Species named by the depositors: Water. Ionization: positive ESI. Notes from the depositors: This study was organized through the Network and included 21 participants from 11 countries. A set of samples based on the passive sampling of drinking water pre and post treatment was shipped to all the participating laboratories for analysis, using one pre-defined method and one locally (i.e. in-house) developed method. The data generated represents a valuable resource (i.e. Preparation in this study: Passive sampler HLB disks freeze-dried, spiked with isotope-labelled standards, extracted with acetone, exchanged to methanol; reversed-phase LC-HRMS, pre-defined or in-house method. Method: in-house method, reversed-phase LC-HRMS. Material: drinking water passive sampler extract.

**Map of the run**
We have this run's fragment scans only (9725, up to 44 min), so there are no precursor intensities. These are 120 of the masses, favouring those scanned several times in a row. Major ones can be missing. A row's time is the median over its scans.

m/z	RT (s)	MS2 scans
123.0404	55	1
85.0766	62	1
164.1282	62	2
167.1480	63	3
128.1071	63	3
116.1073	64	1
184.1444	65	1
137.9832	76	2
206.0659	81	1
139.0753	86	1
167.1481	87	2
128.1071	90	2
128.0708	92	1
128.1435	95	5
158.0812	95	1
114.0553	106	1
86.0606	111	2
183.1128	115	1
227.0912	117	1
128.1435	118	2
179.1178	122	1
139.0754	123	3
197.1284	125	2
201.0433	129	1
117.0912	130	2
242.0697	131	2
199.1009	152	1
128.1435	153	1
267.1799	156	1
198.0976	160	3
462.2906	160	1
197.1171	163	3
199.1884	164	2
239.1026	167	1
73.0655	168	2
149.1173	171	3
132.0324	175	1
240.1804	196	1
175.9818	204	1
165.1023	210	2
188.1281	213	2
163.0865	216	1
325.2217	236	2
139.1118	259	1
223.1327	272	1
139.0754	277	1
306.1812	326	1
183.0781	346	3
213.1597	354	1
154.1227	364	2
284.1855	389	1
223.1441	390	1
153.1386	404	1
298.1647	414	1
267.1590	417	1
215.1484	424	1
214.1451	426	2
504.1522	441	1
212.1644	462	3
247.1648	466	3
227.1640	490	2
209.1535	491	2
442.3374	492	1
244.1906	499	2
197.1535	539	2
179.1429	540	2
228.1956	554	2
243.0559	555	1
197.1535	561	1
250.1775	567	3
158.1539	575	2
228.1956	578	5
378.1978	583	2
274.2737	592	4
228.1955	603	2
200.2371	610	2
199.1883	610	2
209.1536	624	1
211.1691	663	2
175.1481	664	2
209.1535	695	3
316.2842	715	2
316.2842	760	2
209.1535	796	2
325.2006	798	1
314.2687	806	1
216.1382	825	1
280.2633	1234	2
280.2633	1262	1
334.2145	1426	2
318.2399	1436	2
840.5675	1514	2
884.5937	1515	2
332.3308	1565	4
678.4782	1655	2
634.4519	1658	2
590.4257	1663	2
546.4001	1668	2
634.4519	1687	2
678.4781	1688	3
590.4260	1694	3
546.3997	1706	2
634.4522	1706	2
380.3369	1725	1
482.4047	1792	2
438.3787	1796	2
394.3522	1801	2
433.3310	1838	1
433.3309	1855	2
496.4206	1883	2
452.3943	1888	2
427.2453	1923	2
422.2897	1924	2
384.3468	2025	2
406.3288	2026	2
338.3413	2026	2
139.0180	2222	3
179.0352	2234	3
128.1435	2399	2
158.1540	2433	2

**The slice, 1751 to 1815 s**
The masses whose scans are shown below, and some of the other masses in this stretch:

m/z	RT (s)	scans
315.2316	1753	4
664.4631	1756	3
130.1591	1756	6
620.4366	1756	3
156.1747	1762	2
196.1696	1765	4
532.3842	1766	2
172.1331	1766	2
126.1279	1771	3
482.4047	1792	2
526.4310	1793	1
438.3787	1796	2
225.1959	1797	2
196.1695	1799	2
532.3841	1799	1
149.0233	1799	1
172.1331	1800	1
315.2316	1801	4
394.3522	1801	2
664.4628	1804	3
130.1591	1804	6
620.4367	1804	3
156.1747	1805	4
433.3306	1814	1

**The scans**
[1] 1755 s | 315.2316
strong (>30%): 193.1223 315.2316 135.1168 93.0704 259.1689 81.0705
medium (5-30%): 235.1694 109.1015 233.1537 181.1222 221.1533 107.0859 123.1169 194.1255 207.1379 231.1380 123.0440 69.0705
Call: C21H31O2+; most likely C21H30O2 as [M+H]+. No structure assigned.
Ranked candidates for C21H30O2 [M+H]+:
  0.21 delta9-Tetrahydrocannabinol, CCCCCc1cc(O)c2c(c1)OC(C)(C)C1CCC(C)=CC21
  0.19 Cannabidiol, C=C(C)C1CCC(C)=CC1c1c(O)cc(CCCCC)cc1O
  0.04 Isotetrahydrocannabinol, C=C(C)C1CCC2(C)CC1c1c(O)cc(CCCCC)cc1O2
  0.04 C=C(C)C1CCC=C(C)C1c1c(O)cc(CCCCC)cc1O
  0.04 CC=CC1CCC(C)=CC1c1c(O)cc(CCCCC)cc1O
  0.48 none of these
Assigned peaks:
  69.0705: C5H9+
  81.0705: C6H9+
  93.0704: C7H9+
  107.0859: C8H11+
  109.1015: C8H13+
  123.0440: C7H7O2+
  123.1169: C9H15+
  135.1168: C10H15+
  181.1222: C11H17O2+
  193.1223: C12H17O2+
  207.1379: C13H19O2+
  221.1533: C14H21O2+ loss of C7H10
  231.1380: C15H19O2+ loss of C6H12
  233.1537: C15H21O2+ loss of C6H10
  235.1694: C15H23O2+ loss of C6H8
  259.1689: C17H23O2+ loss of C4H8
  315.2316: C21H31O2+ precursor

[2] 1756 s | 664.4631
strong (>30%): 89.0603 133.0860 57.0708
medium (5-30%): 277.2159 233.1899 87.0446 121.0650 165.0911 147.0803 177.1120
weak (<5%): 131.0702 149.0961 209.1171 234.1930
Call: C34H66NO11+; most likely C34H62O11 as [M+NH4]+. No structure assigned.
Ranked candidates for C34H62O11 [M+NH4]+:
  0.48 Oxtoxynol-10, CC(C)(C)CC(C)(C)c1ccc(OCCOCCOCCOCCOCCOCCOCCOCCOCCOCCO)cc1
  0.10 CCCCCCCCc1ccc(OCCOCCOCCOCCOCCOCCOCCOCCOCCOCCO)cc1
  0.42 none of these
Assigned peaks:
  57.0708: C4H9+
  87.0446: C4H7O2+
  89.0603: C4H9O2+
  121.0650: C8H9O+
  131.0702: C6H11O3+
  133.0860: C6H13O3+
  147.0803: C10H11O+
  165.0911: C10H13O2+
  177.1120: C8H17O4+
  233.1899: C16H25O+
  277.2159: C18H29O2+

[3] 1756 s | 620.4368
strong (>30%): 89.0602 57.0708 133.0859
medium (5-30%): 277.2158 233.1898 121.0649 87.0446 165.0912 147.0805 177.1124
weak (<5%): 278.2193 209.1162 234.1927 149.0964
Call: C32H62NO10+; most likely C32H58O10 as [M+NH4]+. No structure assigned.
Ranked candidates for C32H58O10 [M+NH4]+:
  0.48 Igepal CA, CC(C)(C)CC(C)(C)c1ccc(OCCOCCOCCOCCOCCOCCOCCOCCOCCO)cc1
  0.10 CCCCCCCCc1ccc(OCCOCCOCCOCCOCCOCCOCCOCCOCCO)cc1
  0.42 none of these
Assigned peaks:
  57.0708: C4H9+
  87.0446: C4H7O2+
  89.0602: C4H9O2+
  121.0649: C8H9O+
  133.0859: C6H13O3+
  147.0805: C10H11O+
  165.0912: C10H13O2+
  177.1124: C8H17O4+
  233.1898: C16H25O+
  277.2158: C18H29O2+

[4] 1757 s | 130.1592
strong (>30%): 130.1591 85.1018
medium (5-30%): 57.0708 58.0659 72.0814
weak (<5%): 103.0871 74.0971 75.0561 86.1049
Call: Composition C8H20N+; not identified further. Likely class: Organonitrogen compounds.
Assigned peaks:
  57.0708: C4H9+ loss of C4H11N
  58.0659: C3H8N+ loss of C5H12
  72.0814: C4H10N+ loss of C4H10
  74.0971: C4H12N+ loss of C4H8
  85.1018: C6H13+ loss of C2H7N
  130.1591: C8H20N+ precursor

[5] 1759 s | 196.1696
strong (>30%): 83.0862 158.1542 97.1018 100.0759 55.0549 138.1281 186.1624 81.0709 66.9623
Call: Composition C12H22NO+; not identified further.
Assigned peaks:
  55.0549: C4H7+
  81.0709: C6H9+
  83.0862: C6H11+
  97.1018: C7H13+ loss of C5H9NO
  100.0759: C5H10NO+ loss of C7H12
  138.1281: C9H16N+ loss of C3H6O
  158.1542: C9H20NO+ loss of C3H2

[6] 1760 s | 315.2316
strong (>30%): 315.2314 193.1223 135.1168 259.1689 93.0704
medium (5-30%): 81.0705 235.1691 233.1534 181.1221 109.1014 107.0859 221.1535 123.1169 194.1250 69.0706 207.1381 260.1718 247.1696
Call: C21H31O2+; most likely C21H30O2 as [M+H]+. No structure assigned.
Ranked candidates for C21H30O2 [M+H]+:
  0.21 delta9-Tetrahydrocannabinol, CCCCCc1cc(O)c2c(c1)OC(C)(C)C1CCC(C)=CC21
  0.19 Cannabidiol, C=C(C)C1CCC(C)=CC1c1c(O)cc(CCCCC)cc1O
  0.04 Isotetrahydrocannabinol, C=C(C)C1CCC2(C)CC1c1c(O)cc(CCCCC)cc1O2
  0.04 C=C(C)C1CCC=C(C)C1c1c(O)cc(CCCCC)cc1O
  0.04 CC=CC1CCC(C)=CC1c1c(O)cc(CCCCC)cc1O
  0.48 none of these
Assigned peaks:
  69.0706: C5H9+
  81.0705: C6H9+
  93.0704: C7H9+
  107.0859: C8H11+
  109.1014: C8H13+
  123.1169: C9H15+
  135.1168: C10H15+
  181.1221: C11H17O2+
  193.1223: C12H17O2+
  207.1381: C13H19O2+
  221.1535: C14H21O2+ loss of C7H10
  233.1534: C15H21O2+ loss of C6H10
  235.1691: C15H23O2+ loss of C6H8
  247.1696: C16H23O2+ loss of C5H8
  259.1689: C17H23O2+ loss of C4H8
  315.2314: C21H31O2+ precursor

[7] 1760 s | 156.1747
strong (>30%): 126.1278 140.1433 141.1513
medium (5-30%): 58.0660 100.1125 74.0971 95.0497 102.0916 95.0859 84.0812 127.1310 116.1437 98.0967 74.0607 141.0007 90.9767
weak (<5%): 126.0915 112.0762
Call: Composition C10H22N+; not identified further.
Assigned peaks:
  58.0660: C3H8N+ loss of C7H14
  74.0971: C4H12N+ loss of C6H10
  84.0812: C5H10N+ loss of C5H12
  98.0967: C6H12N+ loss of C4H10
  100.1125: C6H14N+ loss of C4H8
  116.1437: C7H18N+ loss of C3H4
  126.1278: C8H16N+ loss of C2H6
  140.1433: C9H18N+ loss of CH4

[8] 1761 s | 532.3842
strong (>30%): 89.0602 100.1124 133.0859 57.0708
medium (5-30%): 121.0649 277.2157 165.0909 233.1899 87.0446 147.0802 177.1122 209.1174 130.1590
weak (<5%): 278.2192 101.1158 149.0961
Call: Composition C28H54NO8+; not identified further. Likely class: Benzene and substituted derivatives.
Assigned peaks:
  57.0708: C4H9+
  87.0446: C4H7O2+
  121.0649: C8H9O+
  147.0802: C10H11O+
  165.0909: C10H13O2+
  209.1174: C12H17O3+
  233.1899: C16H25O+
  277.2157: C18H29O2+

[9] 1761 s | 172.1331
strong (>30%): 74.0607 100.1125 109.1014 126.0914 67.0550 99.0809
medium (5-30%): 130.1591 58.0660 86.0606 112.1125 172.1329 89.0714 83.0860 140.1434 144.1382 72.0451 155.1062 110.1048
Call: Composition C9H18NO2+; not identified further.
Assigned peaks:
  67.0550: C5H7+
  83.0860: C6H11+ loss of C3H7NO2
  99.0809: C6H11O+ loss of C3H7NO
  109.1014: C8H13+ loss of CH5NO2
  155.1062: C9H15O2+ loss of NH3
  172.1329: C9H18NO2+ precursor

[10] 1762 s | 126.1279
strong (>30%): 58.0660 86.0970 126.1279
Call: Composition C8H16N+; not identified further. May be an in-source fragment.
Assigned peaks:
  58.0660: C3H8N+ loss of C5H8
  86.0970: C5H12N+ loss of C3H4
  126.1279: C8H16N+ precursor

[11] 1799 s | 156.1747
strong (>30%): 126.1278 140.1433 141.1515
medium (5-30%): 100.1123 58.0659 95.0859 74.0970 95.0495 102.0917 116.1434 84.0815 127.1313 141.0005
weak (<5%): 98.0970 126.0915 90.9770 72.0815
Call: Composition C10H22N+; not identified further.
Assigned peaks:
  58.0659: C3H8N+ loss of C7H14
  74.0970: C4H12N+ loss of C6H10
  84.0815: C5H10N+ loss of C5H12
  98.0970: C6H12N+ loss of C4H10
  100.1123: C6H14N+ loss of C4H8
  116.1434: C7H18N+ loss of C3H4
  126.1278: C8H16N+ loss of C2H6
  140.1433: C9H18N+ loss of CH4

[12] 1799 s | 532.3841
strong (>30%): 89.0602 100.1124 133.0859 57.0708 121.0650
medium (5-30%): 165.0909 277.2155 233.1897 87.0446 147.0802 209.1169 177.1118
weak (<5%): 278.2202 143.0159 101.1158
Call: Composition C28H54NO8+; not identified further. Likely class: Benzene and substituted derivatives.
Assigned peaks:
  57.0708: C4H9+
  87.0446: C4H7O2+
  121.0650: C8H9O+
  147.0802: C10H11O+
  165.0909: C10H13O2+
  209.1169: C12H17O3+
  233.1897: C16H25O+
  277.2155: C18H29O2+

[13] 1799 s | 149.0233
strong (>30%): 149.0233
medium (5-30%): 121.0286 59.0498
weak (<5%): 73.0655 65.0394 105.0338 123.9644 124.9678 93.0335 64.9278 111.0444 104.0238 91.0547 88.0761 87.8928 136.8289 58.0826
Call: Composition C8H5O3+; not identified further. May be an in-source fragment.
Assigned peaks:
  65.0394: C5H5+ loss of C3O3
  93.0335: C6H5O+ loss of C2O2
  105.0338: C7H5O+ loss of CO2
  121.0286: C7H5O2+ loss of CO
  149.0233: C8H5O3+ precursor

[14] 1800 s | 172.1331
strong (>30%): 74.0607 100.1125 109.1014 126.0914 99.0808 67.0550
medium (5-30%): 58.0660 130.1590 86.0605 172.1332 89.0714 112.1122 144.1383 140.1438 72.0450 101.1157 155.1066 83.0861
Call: Composition C9H18NO2+; not identified further.
Assigned peaks:
  67.0550: C5H7+
  83.0861: C6H11+ loss of C3H7NO2
  99.0808: C6H11O+ loss of C3H7NO
  109.1014: C8H13+ loss of CH5NO2
  155.1066: C9H15O2+ loss of NH3
  172.1332: C9H18NO2+ precursor

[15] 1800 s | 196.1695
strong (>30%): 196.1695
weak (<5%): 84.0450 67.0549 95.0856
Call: Composition C12H22NO+; not identified further.
Assigned peaks:
  67.0549: C5H7+
  84.0450: C4H6NO+
  95.0856: C7H11+
  196.1695: C12H22NO+ precursor

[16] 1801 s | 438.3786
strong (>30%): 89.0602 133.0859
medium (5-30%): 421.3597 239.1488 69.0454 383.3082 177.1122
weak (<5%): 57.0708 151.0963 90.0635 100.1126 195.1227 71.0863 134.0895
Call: C23H52NO6+; most likely C23H48O6 as [M+NH4]+. No structure assigned. Likely class: Organooxygen compounds.
Assigned peaks:
  57.0708: C4H9+
  151.0963: C6H15O4+
  239.1488: C10H23O6+

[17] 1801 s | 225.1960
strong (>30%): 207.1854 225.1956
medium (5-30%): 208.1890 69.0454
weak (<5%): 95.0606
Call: C13H25N2O+; most likely C13H24N2O as [M+H]+. No structure assigned.
Ranked candidates for C13H24N2O [M+H]+:
  0.36 1-(1H-imidazol-2-yl)decan-1-ol, CCCCCCCCCC(O)c1ncc[nH]1
  0.12 1-(1H-imidazol-2-yl)decan-2-ol, CCCCCCCCC(O)Cc1ncc[nH]1
  0.04 CCCCCCCCCC(O)c1cnc[nH]1 (in silico)
  0.48 none of these
Assigned peaks:
  69.0454: C3H5N2+
  207.1854: C13H23N2+ loss of H2O
  225.1956: C13H25N2O+ precursor

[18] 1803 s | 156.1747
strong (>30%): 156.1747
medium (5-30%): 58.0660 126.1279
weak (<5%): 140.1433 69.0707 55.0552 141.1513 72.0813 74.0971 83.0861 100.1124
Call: Composition C10H22N+; not identified further.
Ranked candidates for C10H22N [M]+:
  0.10 1,1,4,4-tetramethylazepan-1-ium, CC1(C)CCC[N+](C)(C)CC1
  0.04 1,1,2,2,3,3-hexamethylpyrrolidin-1-ium, CC1(C)CC[N+](C)(C)C1(C)C
  0.86 none of these
Assigned peaks:
  55.0552: C4H7+
  58.0660: C3H8N+ loss of C7H14
  69.0707: C5H9+ loss of C5H13N
  72.0813: C4H10N+ loss of C6H12
  74.0971: C4H12N+ loss of C6H10
  83.0861: C6H11+ loss of C4H11N
  100.1124: C6H14N+ loss of C4H8
  126.1279: C8H16N+ loss of C2H6
  140.1433: C9H18N+ loss of CH4
  156.1747: C10H22N+ precursor

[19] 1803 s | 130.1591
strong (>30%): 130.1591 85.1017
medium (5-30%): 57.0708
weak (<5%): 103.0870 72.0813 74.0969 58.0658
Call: Composition C8H20N+; not identified further. Likely class: Organonitrogen compounds.
Assigned peaks:
  57.0708: C4H9+ loss of C4H11N
  58.0658: C3H8N+ loss of C5H12
  72.0813: C4H10N+ loss of C4H10
  74.0969: C4H12N+ loss of C4H8
  85.1017: C6H13+ loss of C2H7N
  130.1591: C8H20N+ precursor

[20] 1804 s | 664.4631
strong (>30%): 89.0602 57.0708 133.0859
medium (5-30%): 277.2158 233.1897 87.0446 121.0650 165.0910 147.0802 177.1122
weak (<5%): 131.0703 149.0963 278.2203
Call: C34H66NO11+; most likely C34H62O11 as [M+NH4]+. No structure assigned.
Ranked candidates for C34H62O11 [M+NH4]+:
  0.48 Oxtoxynol-10, CC(C)(C)CC(C)(C)c1ccc(OCCOCCOCCOCCOCCOCCOCCOCCOCCOCCO)cc1
  0.10 CCCCCCCCc1ccc(OCCOCCOCCOCCOCCOCCOCCOCCOCCOCCO)cc1
  0.42 none of these
Assigned peaks:
  57.0708: C4H9+
  87.0446: C4H7O2+
  89.0602: C4H9O2+
  121.0650: C8H9O+
  131.0703: C6H11O3+
  133.0859: C6H13O3+
  147.0802: C10H11O+
  149.0963: C10H13O+
  165.0910: C10H13O2+
  177.1122: C8H17O4+
  233.1897: C16H25O+
  277.2158: C18H29O2+

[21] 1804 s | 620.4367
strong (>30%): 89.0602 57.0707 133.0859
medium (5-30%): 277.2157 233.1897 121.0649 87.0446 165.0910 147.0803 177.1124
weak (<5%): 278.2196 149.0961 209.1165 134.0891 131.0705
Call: C32H62NO10+; most likely C32H58O10 as [M+NH4]+. No structure assigned.
Ranked candidates for C32H58O10 [M+NH4]+:
  0.48 Igepal CA, CC(C)(C)CC(C)(C)c1ccc(OCCOCCOCCOCCOCCOCCOCCOCCOCCO)cc1
  0.10 CCCCCCCCc1ccc(OCCOCCOCCOCCOCCOCCOCCOCCOCCO)cc1
  0.42 none of these
Assigned peaks:
  57.0707: C4H9+
  87.0446: C4H7O2+
  89.0602: C4H9O2+
  121.0649: C8H9O+
  133.0859: C6H13O3+
  147.0803: C10H11O+
  165.0910: C10H13O2+
  177.1124: C8H17O4+
  233.1897: C16H25O+
  277.2157: C18H29O2+

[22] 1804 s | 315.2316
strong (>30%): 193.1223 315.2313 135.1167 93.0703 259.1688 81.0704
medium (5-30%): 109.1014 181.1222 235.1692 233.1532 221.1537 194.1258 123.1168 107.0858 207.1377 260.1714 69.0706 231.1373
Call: C21H31O2+; most likely C21H30O2 as [M+H]+. No structure assigned.
Ranked candidates for C21H30O2 [M+H]+:
  0.21 delta9-Tetrahydrocannabinol, CCCCCc1cc(O)c2c(c1)OC(C)(C)C1CCC(C)=CC21
  0.19 Cannabidiol, C=C(C)C1CCC(C)=CC1c1c(O)cc(CCCCC)cc1O
  0.04 Isotetrahydrocannabinol, C=C(C)C1CCC2(C)CC1c1c(O)cc(CCCCC)cc1O2
  0.04 C=C(C)C1CCC=C(C)C1c1c(O)cc(CCCCC)cc1O
  0.04 CC=CC1CCC(C)=CC1c1c(O)cc(CCCCC)cc1O
  0.48 none of these
Assigned peaks:
  69.0706: C5H9+
  81.0704: C6H9+
  93.0703: C7H9+
  107.0858: C8H11+
  109.1014: C8H13+
  123.1168: C9H15+
  135.1167: C10H15+
  181.1222: C11H17O2+
  193.1223: C12H17O2+
  207.1377: C13H19O2+
  221.1537: C14H21O2+ loss of C7H10
  231.1373: C15H19O2+ loss of C6H12
  233.1532: C15H21O2+ loss of C6H10
  235.1692: C15H23O2+ loss of C6H8
  259.1688: C17H23O2+ loss of C4H8
  315.2313: C21H31O2+ precursor

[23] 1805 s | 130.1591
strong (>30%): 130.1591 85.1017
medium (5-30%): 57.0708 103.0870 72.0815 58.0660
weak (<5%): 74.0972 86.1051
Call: Composition C8H20N+; not identified further. Likely class: Organonitrogen compounds.
Assigned peaks:
  57.0708: C4H9+ loss of C4H11N
  58.0660: C3H8N+ loss of C5H12
  72.0815: C4H10N+ loss of C4H10
  85.1017: C6H13+ loss of C2H7N
  130.1591: C8H20N+ precursor

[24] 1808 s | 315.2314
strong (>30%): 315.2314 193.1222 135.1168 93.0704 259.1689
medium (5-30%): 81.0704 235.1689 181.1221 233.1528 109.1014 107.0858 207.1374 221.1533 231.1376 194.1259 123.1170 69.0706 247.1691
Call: C21H31O2+; most likely C21H30O2 as [M+H]+. No structure assigned.
Ranked candidates for C21H30O2 [M+H]+:
  0.21 delta9-Tetrahydrocannabinol, CCCCCc1cc(O)c2c(c1)OC(C)(C)C1CCC(C)=CC21
  0.19 Cannabidiol, C=C(C)C1CCC(C)=CC1c1c(O)cc(CCCCC)cc1O
  0.04 Isotetrahydrocannabinol, C=C(C)C1CCC2(C)CC1c1c(O)cc(CCCCC)cc1O2
  0.04 C=C(C)C1CCC=C(C)C1c1c(O)cc(CCCCC)cc1O
  0.04 CC=CC1CCC(C)=CC1c1c(O)cc(CCCCC)cc1O
  0.48 none of these
Assigned peaks:
  69.0706: C5H9+
  81.0704: C6H9+
  93.0704: C7H9+
  107.0858: C8H11+
  109.1014: C8H13+
  123.1170: C9H15+
  135.1168: C10H15+
  181.1221: C11H17O2+
  193.1222: C12H17O2+
  207.1374: C13H19O2+
  221.1533: C14H21O2+ loss of C7H10
  231.1376: C15H19O2+ loss of C6H12
  233.1528: C15H21O2+ loss of C6H10
  235.1689: C15H23O2+ loss of C6H8
  247.1691: C16H23O2+ loss of C5H8
  259.1689: C17H23O2+ loss of C4H8
  315.2314: C21H31O2+ precursor

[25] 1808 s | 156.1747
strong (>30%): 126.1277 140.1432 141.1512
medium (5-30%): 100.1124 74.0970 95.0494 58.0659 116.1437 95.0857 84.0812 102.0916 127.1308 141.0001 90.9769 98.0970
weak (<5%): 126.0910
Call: Composition C10H22N+; not identified further.
Ranked candidates for C10H22N [M]+:
  0.09 1,1,4,4-tetramethylazepan-1-ium, CC1(C)CCC[N+](C)(C)CC1
  0.04 1,1,2,2,3,3-hexamethylpyrrolidin-1-ium, CC1(C)CC[N+](C)(C)C1(C)C
  0.87 none of these
Assigned peaks:
  58.0659: C3H8N+ loss of C7H14
  74.0970: C4H12N+ loss of C6H10
  84.0812: C5H10N+ loss of C5H12
  98.0970: C6H12N+ loss of C4H10
  100.1124: C6H14N+ loss of C4H8
  116.1437: C7H18N+ loss of C3H4
  126.1277: C8H16N+ loss of C2H6
  140.1432: C9H18N+ loss of CH4

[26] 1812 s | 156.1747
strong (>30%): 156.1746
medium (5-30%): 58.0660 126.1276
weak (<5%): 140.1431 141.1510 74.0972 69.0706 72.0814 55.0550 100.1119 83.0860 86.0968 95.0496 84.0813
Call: Composition C10H22N+; not identified further.
Ranked candidates for C10H22N [M]+:
  0.10 1,1,4,4-tetramethylazepan-1-ium, CC1(C)CCC[N+](C)(C)CC1
  0.04 1,1,2,2,3,3-hexamethylpyrrolidin-1-ium, CC1(C)CC[N+](C)(C)C1(C)C
  0.86 none of these
Assigned peaks:
  55.0550: C4H7+
  58.0660: C3H8N+ loss of C7H14
  69.0706: C5H9+ loss of C5H13N
  72.0814: C4H10N+ loss of C6H12
  74.0972: C4H12N+ loss of C6H10
  83.0860: C6H11+ loss of C4H11N
  84.0813: C5H10N+ loss of C5H12
  86.0968: C5H12N+ loss of C5H10
  100.1119: C6H14N+ loss of C4H8
  126.1276: C8H16N+ loss of C2H6
  140.1431: C9H18N+ loss of CH4
  156.1746: C10H22N+ precursor

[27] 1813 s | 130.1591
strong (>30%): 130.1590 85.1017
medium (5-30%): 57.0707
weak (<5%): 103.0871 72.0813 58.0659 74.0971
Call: Composition C8H20N+; not identified further. Likely class: Organonitrogen compounds.
Assigned peaks:
  57.0707: C4H9+ loss of C4H11N
  58.0659: C3H8N+ loss of C5H12
  72.0813: C4H10N+ loss of C4H10
  74.0971: C4H12N+ loss of C4H8
  85.1017: C6H13+ loss of C2H7N
  130.1590: C8H20N+ precursor

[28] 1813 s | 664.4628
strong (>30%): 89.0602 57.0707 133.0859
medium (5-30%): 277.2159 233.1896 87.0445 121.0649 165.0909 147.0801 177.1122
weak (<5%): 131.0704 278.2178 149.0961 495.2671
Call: C34H66NO11+; most likely C34H62O11 as [M+NH4]+. No structure assigned.
Ranked candidates for C34H62O11 [M+NH4]+:
  0.48 Oxtoxynol-10, CC(C)(C)CC(C)(C)c1ccc(OCCOCCOCCOCCOCCOCCOCCOCCOCCOCCO)cc1
  0.10 CCCCCCCCc1ccc(OCCOCCOCCOCCOCCOCCOCCOCCOCCOCCO)cc1
  0.42 none of these
Assigned peaks:
  57.0707: C4H9+
  87.0445: C4H7O2+
  89.0602: C4H9O2+
  121.0649: C8H9O+
  131.0704: C6H11O3+
  133.0859: C6H13O3+
  147.0801: C10H11O+
  165.0909: C10H13O2+
  177.1122: C8H17O4+
  233.1896: C16H25O+
  277.2159: C18H29O2+

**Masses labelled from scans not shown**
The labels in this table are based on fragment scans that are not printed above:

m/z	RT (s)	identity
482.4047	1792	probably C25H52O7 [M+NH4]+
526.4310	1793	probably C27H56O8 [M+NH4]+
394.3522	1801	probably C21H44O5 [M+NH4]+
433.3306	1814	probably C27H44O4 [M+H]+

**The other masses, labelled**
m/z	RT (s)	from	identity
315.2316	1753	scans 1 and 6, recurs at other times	probably C21H30O2 [M+H]+ (perhaps background, or a peak's tail)
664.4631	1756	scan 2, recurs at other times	probably C34H62O11 [M+NH4]+ (perhaps background, or a peak's tail)
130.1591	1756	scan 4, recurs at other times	C8H20N+ (perhaps background, or a peak's tail)
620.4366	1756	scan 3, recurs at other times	probably C32H58O10 [M+NH4]+ (perhaps background, or a peak's tail)
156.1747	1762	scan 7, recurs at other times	C10H22N+ (perhaps background, or a peak's tail)
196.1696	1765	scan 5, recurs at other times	C12H22NO+ (perhaps background, or a peak's tail)
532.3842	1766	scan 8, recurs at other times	C28H54NO8+ (perhaps background, or a peak's tail)
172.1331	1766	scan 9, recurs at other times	C9H18NO2+ (perhaps background, or a peak's tail)
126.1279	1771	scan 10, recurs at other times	probably C8H16N+ (perhaps background, or a peak's tail)
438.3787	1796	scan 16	probably C23H48O6 [M+NH4]+
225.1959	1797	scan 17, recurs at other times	probably C13H24N2O [M+H]+ (perhaps background, or a peak's tail)
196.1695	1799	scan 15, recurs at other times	C12H22NO+ (perhaps background, or a peak's tail)
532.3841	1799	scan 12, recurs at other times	C28H54NO8+ (perhaps background, or a peak's tail)
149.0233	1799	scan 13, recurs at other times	C8H5O3+ (perhaps background, or a peak's tail)
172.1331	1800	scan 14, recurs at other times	C9H18NO2+ (perhaps background, or a peak's tail)
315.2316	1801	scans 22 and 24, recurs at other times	probably C21H30O2 [M+H]+ (perhaps background, or a peak's tail)
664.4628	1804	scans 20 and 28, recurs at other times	probably C34H62O11 [M+NH4]+ (perhaps background, or a peak's tail)
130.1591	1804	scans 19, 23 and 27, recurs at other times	C8H20N+ (perhaps background, or a peak's tail)
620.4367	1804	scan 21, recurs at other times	probably C32H58O10 [M+NH4]+ (perhaps background, or a peak's tail)
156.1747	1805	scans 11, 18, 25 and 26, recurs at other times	C10H22N+ (perhaps background, or a peak's tail)